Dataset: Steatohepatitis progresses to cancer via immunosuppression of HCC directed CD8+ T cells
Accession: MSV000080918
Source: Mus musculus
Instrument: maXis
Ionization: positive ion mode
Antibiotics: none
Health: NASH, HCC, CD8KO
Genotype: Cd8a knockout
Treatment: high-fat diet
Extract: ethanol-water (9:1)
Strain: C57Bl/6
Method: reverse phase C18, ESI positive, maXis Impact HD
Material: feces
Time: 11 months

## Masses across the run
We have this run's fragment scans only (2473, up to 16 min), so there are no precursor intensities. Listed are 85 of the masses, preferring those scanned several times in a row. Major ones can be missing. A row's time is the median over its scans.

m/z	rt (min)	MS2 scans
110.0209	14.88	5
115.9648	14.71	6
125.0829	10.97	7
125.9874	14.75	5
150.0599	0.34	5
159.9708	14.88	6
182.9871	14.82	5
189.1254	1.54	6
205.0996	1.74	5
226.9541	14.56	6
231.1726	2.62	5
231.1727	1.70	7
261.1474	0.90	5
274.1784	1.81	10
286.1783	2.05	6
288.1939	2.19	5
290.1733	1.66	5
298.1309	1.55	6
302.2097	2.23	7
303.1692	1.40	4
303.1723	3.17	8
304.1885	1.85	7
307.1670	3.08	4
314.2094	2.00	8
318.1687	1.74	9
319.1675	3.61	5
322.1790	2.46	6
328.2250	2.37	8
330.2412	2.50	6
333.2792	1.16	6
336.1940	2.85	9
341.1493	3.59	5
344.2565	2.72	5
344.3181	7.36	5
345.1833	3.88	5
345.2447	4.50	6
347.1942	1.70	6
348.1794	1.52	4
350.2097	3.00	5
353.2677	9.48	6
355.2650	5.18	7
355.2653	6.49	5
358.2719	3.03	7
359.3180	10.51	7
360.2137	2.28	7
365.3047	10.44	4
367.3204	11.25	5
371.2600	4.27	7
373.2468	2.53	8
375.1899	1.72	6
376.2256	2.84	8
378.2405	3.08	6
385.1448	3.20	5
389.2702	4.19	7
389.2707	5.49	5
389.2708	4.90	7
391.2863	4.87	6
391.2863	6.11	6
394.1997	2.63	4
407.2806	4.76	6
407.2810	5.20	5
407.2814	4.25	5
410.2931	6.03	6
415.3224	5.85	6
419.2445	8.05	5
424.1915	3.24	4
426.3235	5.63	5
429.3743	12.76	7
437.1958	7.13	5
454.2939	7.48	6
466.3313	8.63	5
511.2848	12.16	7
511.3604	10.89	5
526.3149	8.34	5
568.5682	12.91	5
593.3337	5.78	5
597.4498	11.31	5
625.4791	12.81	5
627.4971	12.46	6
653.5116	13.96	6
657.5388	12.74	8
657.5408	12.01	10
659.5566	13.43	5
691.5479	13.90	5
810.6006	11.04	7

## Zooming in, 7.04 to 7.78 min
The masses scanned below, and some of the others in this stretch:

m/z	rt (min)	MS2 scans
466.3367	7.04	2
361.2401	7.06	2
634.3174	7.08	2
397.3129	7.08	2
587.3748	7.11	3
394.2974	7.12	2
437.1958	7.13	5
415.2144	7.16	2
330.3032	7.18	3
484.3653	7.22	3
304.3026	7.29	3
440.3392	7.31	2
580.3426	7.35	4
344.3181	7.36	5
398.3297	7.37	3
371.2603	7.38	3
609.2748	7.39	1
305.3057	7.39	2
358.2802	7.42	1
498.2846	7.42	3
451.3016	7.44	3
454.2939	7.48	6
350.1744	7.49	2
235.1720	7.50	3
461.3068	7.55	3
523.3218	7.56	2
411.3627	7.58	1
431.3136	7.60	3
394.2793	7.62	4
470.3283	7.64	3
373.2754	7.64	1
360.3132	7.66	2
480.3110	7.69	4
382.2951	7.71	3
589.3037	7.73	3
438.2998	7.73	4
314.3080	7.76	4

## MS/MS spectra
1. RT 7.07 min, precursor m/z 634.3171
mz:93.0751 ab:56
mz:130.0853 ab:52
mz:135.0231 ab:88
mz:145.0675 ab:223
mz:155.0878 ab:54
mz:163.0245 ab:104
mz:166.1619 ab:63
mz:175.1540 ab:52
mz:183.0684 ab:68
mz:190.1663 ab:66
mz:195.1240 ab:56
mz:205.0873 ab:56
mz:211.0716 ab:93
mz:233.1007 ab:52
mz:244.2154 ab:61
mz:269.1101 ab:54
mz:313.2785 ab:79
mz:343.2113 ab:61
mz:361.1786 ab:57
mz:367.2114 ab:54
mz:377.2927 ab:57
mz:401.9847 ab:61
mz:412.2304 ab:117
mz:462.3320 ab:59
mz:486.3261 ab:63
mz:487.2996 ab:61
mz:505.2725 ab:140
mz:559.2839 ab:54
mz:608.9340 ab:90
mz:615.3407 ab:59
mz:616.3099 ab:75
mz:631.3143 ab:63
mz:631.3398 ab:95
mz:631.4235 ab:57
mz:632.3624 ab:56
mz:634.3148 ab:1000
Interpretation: Losses from the precursor: H2O to 616.3099, C2H5NO2 to 559.2839, C5H7NO3 to 505.2725. Tentative formulas, best first: C32H48N3O8S+, score 0.08.

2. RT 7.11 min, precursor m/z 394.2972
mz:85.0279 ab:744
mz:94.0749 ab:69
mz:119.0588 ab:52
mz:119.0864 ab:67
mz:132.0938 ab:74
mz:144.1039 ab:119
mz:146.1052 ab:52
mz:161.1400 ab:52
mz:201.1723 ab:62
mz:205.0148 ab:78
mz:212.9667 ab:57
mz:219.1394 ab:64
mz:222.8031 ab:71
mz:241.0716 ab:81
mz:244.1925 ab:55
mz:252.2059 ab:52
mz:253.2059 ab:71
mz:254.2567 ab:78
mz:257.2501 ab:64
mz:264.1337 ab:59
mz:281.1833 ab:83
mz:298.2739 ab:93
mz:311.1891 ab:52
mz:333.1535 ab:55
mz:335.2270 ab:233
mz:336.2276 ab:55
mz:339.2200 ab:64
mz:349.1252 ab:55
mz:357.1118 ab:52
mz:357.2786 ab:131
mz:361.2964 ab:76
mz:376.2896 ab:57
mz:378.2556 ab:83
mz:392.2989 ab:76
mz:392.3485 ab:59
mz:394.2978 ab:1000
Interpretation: Best ion formula, uncertain: C23H40NO4+. A better scan would help confirm this.

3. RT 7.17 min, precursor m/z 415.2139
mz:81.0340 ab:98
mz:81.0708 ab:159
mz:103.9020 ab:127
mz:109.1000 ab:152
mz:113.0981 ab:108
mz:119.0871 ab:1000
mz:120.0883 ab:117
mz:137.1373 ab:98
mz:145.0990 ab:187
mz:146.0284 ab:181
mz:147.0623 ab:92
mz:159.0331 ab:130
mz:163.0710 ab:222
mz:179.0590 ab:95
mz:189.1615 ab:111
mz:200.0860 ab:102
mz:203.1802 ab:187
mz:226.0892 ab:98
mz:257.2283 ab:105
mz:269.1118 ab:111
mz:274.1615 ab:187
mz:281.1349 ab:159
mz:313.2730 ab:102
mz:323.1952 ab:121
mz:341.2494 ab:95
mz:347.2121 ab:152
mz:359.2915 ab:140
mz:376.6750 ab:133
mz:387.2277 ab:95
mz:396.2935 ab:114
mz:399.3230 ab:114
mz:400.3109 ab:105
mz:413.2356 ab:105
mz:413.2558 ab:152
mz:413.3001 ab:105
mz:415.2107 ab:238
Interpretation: Best ion formula, uncertain: C24H31O6+. A better scan would help confirm this. Much of the strong signal is not assigned to this ion.

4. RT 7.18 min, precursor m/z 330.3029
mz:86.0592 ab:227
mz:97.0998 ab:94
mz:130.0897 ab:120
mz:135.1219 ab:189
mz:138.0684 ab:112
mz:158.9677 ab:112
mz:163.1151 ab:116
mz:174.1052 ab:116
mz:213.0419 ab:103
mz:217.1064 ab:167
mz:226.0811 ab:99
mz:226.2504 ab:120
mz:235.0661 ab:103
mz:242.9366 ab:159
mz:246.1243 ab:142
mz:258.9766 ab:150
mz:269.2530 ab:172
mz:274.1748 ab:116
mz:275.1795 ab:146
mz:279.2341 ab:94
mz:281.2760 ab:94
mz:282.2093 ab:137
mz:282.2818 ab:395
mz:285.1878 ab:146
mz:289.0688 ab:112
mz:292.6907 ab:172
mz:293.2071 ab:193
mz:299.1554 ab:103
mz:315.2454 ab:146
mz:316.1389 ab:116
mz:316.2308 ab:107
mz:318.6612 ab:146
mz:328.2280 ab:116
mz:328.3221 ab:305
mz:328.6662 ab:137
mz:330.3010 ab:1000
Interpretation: Best ion formula, uncertain: C19H40NO3+. A better scan would help confirm this. Much of the strong signal is not assigned to this ion.

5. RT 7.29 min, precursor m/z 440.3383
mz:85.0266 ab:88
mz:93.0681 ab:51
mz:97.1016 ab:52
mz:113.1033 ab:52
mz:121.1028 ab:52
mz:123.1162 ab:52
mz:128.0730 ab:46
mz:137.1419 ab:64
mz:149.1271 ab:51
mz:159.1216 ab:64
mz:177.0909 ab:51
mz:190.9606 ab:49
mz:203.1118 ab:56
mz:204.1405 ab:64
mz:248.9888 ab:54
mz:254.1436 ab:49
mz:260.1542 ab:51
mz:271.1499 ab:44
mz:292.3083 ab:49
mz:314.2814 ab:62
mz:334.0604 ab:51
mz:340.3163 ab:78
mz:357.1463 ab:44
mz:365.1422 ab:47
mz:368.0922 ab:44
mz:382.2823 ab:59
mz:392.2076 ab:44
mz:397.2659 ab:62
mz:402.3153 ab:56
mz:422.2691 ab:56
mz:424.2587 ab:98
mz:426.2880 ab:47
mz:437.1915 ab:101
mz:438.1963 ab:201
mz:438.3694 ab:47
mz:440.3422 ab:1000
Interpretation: By mass alone: 149.1271 C6H17N2O2+, 121.1028 C9H13+, 97.1016 C7H13+.

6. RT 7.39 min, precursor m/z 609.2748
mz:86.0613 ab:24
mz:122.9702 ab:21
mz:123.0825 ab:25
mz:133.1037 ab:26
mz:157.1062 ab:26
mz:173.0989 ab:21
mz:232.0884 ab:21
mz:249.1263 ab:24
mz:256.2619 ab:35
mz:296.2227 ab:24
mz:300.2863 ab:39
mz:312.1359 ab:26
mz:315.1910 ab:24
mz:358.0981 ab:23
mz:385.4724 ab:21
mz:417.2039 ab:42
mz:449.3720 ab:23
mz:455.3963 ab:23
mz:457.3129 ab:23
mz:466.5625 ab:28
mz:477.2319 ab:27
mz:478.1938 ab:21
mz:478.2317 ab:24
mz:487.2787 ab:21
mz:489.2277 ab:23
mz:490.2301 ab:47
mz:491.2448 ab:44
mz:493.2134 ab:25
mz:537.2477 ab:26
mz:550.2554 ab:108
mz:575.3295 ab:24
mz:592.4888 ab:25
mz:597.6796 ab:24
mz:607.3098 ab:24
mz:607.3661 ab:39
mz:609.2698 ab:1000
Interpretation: Losses from the precursor: C5H8O4 to 477.2319. By mass alone: 86.0613 C4H8NO+.

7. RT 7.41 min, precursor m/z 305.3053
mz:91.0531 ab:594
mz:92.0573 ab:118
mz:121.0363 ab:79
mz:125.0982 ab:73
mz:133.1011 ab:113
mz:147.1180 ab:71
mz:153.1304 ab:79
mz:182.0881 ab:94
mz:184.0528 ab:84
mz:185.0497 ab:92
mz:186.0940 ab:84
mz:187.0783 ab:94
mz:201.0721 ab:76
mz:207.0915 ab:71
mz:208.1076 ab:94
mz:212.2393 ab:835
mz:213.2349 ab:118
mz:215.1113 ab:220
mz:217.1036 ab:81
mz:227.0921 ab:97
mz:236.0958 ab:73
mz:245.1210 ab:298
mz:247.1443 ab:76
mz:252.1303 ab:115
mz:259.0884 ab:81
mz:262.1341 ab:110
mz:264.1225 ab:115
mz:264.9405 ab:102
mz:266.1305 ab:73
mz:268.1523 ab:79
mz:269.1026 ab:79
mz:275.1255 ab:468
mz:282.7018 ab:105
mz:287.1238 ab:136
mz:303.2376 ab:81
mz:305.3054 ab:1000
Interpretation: Best ion formula, uncertain: C21H38N+. What was isolated is the M+1 isotope of that ion.

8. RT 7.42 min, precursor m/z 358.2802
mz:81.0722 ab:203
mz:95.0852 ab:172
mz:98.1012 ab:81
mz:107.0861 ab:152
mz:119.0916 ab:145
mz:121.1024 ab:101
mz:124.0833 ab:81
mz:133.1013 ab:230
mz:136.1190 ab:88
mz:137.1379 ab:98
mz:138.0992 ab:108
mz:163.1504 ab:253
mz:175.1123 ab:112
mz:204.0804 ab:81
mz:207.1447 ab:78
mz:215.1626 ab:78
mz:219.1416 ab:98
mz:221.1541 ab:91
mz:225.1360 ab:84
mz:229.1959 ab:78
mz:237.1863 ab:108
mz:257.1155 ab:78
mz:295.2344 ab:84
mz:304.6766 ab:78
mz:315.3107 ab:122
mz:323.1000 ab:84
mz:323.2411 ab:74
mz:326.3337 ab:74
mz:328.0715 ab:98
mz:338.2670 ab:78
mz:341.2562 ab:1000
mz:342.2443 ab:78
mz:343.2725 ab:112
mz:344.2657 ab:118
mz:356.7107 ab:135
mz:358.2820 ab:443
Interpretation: Losses from the precursor: NH3 to 341.2562. By mass alone: 121.1024 C9H13+, 107.0861 C8H11+.

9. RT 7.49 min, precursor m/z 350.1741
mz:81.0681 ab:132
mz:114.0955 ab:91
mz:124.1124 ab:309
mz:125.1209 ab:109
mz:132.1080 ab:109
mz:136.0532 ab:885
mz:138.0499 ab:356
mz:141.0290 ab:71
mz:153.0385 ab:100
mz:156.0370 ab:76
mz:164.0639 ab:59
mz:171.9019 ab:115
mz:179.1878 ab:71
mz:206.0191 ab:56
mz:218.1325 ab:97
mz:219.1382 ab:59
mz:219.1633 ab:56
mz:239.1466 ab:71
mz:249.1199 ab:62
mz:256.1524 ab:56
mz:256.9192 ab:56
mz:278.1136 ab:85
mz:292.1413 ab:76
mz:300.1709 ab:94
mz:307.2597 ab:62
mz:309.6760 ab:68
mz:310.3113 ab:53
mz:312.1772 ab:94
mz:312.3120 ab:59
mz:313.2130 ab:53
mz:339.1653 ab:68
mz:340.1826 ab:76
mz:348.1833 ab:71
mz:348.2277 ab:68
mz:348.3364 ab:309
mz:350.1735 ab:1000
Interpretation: Losses from the precursor: C5H8O4 to 218.1325. By mass alone: 124.1124 C8H14N+.

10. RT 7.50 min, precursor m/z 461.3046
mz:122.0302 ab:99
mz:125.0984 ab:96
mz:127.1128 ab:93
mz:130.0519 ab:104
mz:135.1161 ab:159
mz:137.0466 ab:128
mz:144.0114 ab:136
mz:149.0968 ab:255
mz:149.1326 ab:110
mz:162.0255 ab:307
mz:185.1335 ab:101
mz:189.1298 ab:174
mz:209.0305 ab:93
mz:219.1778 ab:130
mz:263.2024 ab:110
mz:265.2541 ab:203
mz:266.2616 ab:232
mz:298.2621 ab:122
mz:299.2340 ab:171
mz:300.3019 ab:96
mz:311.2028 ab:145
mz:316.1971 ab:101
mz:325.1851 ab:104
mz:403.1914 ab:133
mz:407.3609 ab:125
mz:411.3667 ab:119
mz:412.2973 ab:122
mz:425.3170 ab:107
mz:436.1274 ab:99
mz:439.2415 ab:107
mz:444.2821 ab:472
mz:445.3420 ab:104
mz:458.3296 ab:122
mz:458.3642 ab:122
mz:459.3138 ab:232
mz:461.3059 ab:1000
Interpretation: Best ion formula, uncertain: C29H42NaO3+. This ion alone may not settle the call.

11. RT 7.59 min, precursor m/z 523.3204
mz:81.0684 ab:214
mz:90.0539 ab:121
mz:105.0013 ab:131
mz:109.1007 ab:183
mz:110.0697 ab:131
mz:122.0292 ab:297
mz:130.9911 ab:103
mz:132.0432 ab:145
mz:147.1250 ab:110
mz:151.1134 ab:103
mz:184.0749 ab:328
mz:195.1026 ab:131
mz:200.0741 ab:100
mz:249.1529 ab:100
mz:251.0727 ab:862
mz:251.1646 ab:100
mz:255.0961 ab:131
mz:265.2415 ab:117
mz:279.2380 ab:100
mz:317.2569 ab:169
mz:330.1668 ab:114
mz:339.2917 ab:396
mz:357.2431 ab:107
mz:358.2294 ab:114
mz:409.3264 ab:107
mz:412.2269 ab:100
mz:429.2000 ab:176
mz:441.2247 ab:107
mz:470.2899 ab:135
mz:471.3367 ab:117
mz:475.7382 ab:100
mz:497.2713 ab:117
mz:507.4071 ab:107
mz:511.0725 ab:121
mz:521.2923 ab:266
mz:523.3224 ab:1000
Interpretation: By mass alone: 151.1134 C10H15O+, 147.1250 C5H15N4O+, 90.0539 C3H8NO2+.

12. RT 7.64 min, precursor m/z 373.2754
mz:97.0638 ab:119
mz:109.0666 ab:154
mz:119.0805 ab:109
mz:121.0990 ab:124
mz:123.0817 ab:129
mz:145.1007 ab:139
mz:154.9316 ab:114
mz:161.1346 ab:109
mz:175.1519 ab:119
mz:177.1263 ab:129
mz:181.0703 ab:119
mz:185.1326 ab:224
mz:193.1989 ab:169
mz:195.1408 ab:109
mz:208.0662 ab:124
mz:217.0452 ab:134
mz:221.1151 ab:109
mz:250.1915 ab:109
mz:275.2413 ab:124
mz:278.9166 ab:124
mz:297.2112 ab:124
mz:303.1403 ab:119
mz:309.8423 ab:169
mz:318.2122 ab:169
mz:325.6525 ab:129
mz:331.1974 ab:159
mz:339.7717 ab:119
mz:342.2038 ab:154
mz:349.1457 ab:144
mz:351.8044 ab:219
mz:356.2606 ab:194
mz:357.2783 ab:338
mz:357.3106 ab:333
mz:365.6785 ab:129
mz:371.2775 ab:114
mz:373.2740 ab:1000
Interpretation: Best ion formula, uncertain: C24H37O3+. A better scan would help confirm this. Much of the strong signal is not assigned to this ion.

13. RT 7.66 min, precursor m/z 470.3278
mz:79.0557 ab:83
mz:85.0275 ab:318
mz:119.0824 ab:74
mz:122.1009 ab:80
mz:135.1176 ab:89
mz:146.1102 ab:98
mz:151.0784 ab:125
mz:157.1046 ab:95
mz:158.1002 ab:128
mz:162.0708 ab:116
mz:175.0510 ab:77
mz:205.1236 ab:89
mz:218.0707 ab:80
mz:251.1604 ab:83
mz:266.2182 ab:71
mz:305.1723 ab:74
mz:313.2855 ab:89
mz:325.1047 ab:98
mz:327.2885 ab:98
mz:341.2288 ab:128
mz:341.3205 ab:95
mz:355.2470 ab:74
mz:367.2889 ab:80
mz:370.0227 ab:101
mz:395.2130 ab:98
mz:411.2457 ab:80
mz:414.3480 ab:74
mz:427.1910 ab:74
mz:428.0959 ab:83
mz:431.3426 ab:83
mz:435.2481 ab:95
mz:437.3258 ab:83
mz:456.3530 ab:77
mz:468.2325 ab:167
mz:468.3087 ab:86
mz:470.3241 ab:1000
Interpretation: Best ion formula, uncertain: C27H45NNaO4+. This ion alone may not settle the call.

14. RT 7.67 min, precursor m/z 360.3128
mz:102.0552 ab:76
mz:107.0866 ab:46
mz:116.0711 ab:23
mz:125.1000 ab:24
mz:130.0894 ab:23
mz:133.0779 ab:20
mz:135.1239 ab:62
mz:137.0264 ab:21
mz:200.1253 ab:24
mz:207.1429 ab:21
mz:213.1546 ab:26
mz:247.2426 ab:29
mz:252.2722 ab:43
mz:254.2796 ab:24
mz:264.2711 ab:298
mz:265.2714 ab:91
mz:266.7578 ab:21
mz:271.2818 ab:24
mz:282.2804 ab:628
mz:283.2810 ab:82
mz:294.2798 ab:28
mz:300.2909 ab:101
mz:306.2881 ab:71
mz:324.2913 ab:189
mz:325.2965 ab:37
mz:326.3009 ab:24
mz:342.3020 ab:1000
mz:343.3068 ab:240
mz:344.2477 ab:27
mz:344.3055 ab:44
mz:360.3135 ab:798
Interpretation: C20H41NO4, [M+H]+: Cer 20:0;O3 or an isomer (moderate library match). Only the total of carbons and double bonds is known. Belongs to ceramide.
Fragment ions: 102.0552 C4H8NO2+; 107.0866 C8H11+; 247.2426 C18H31+; 264.2711 C18H34N+; 282.2804 C18H36NO+ (loss of C2H6O3); 294.2798 C19H36NO+; 300.2909 C18H38NO2+ (loss of C2H4O2); 324.2913 C20H38NO2+ (loss of 2 H2O); 342.3020 C20H40NO3+ (loss of H2O); 360.3135 C20H42NO4+ (precursor)

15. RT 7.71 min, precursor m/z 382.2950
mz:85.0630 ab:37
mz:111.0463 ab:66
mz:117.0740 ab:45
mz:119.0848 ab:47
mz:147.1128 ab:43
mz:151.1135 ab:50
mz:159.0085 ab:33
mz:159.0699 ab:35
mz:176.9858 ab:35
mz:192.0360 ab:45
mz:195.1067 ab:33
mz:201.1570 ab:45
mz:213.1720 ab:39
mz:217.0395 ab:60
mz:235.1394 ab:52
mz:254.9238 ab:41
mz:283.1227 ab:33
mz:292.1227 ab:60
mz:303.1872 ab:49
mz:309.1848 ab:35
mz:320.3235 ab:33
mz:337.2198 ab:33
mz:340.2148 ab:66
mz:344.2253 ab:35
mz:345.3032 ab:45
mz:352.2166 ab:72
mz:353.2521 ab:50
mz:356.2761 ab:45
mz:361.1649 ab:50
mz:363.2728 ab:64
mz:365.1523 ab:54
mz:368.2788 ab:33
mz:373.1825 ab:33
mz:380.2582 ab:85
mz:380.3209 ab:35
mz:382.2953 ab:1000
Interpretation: Comes out with scan 14, and the two masses fit one molecule, C20H41NO4, as [M+H]+ there and [M+Na]+ here. So this ion is probably C20H41NNaO4+.

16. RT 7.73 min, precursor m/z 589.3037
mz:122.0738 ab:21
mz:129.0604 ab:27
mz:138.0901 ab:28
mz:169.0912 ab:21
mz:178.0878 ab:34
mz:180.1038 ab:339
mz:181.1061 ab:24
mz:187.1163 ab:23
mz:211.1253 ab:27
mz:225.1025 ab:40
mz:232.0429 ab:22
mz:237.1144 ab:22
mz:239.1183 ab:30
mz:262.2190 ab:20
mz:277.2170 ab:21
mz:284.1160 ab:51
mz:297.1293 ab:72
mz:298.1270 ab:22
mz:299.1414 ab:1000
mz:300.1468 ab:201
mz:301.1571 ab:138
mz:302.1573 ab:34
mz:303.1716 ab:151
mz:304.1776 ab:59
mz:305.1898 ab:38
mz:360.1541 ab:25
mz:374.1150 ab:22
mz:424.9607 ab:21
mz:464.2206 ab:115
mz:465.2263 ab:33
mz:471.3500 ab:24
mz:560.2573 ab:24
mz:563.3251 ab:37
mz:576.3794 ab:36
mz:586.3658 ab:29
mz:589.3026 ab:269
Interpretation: Tentatively C=CC1=C(C)C(Cc2[nH]c(Cc3[nH]c(C=C4NC(=O)C(C)=C4CC)c(C)c3CCC(=O)O)c(CCC(=O)O)c2C)NC1=O or a related isomer (C33H40N4O6, [M+H]+). Class: Tetrapyrroles and derivatives.
Fragment ions: 180.1038 C10H14NO2+; 284.1160 C19H14N3+; 297.1293 C22H17O+; 589.3026 C33H41N4O6+ (precursor)

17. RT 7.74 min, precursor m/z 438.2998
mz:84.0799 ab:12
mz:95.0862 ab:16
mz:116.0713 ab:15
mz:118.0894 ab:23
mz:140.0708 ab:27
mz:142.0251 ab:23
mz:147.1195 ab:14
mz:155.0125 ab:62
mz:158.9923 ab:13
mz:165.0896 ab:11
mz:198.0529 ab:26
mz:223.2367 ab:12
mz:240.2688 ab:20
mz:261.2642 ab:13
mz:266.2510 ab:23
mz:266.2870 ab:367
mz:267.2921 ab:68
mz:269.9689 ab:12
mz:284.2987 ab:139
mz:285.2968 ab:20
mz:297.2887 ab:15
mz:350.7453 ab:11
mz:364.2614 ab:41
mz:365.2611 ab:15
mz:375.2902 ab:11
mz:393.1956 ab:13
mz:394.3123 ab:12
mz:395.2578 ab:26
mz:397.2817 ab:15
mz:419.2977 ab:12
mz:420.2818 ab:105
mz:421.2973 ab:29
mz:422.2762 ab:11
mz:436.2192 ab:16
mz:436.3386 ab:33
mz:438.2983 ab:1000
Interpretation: Tentatively the lipid LPE O-16:1 (C21H44NO6P, [M+H]+).
Fragment ions: 95.0862 C7H11+; 116.0713 C5H10NO2+; 140.0708 C7H10NO2+; 142.0251 C2H9NO4P+; 240.2688 C16H34N+; 266.2870 C18H36N+; 364.2614 C18H39NO4P+ (loss of C3H6O2); 395.2578 C19H40O6P+ (loss of C2H5N); 438.2983 C21H45NO6P+ (precursor)

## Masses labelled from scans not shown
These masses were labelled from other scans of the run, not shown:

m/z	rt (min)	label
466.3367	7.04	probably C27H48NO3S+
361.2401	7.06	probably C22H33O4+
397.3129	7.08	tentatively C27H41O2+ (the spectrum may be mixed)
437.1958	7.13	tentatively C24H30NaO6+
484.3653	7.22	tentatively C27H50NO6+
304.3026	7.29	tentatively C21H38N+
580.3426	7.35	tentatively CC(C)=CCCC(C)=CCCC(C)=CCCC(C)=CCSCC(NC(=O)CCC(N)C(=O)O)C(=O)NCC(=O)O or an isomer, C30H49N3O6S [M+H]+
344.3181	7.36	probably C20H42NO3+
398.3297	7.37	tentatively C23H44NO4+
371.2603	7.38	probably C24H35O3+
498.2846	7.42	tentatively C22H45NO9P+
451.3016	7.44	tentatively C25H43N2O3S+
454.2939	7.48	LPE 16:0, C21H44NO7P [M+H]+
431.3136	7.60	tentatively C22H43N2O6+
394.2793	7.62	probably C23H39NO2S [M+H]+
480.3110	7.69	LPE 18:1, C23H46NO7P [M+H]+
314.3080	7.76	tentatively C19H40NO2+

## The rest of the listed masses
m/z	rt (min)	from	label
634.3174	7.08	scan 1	unknown
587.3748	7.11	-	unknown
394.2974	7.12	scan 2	tentatively C23H40NO4+
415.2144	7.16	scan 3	tentatively C24H31O6+ (the spectrum may be mixed)
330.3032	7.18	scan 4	tentatively C19H40NO3+ (the spectrum may be mixed)
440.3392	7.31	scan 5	unknown
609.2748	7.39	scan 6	unknown
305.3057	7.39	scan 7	perhaps an isotope peak of C21H38N+
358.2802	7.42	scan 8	unknown
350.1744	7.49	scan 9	unknown
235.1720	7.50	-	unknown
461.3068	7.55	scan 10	tentatively C29H42NaO3+
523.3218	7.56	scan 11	unknown
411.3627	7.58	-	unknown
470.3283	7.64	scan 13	tentatively C27H45NNaO4+
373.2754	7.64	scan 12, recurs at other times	tentatively C24H37O3+ (the spectrum may be mixed) (perhaps background, or a peak's tail)
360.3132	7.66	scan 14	tentatively Cer 20:0;O3 or an isomer, C20H41NO4 [M+H]+
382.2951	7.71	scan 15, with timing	probably [M+Na]+ of the molecule that gives 360.3132 (tentatively Cer 20:0;O3 or an isomer)
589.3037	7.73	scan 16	tentatively C=CC1=C(C)C(Cc2[nH]c(Cc3[nH]c(C=C4NC(=O)C(C)=C4CC)c(C)c3CCC(=O)O)c(CCC(=O)O)c2C)NC1=O or an isomer, C33H40N4O6 [M+H]+
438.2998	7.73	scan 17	tentatively LPE O-16:1, C21H44NO6P [M+H]+

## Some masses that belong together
- At 7.66 min, 2 masses probably come from one molecule, tentatively Cer 20:0;O3 or an isomer (C20H41NO4): 360.3132 [M+H]+ and 382.2951 [M+Na]+.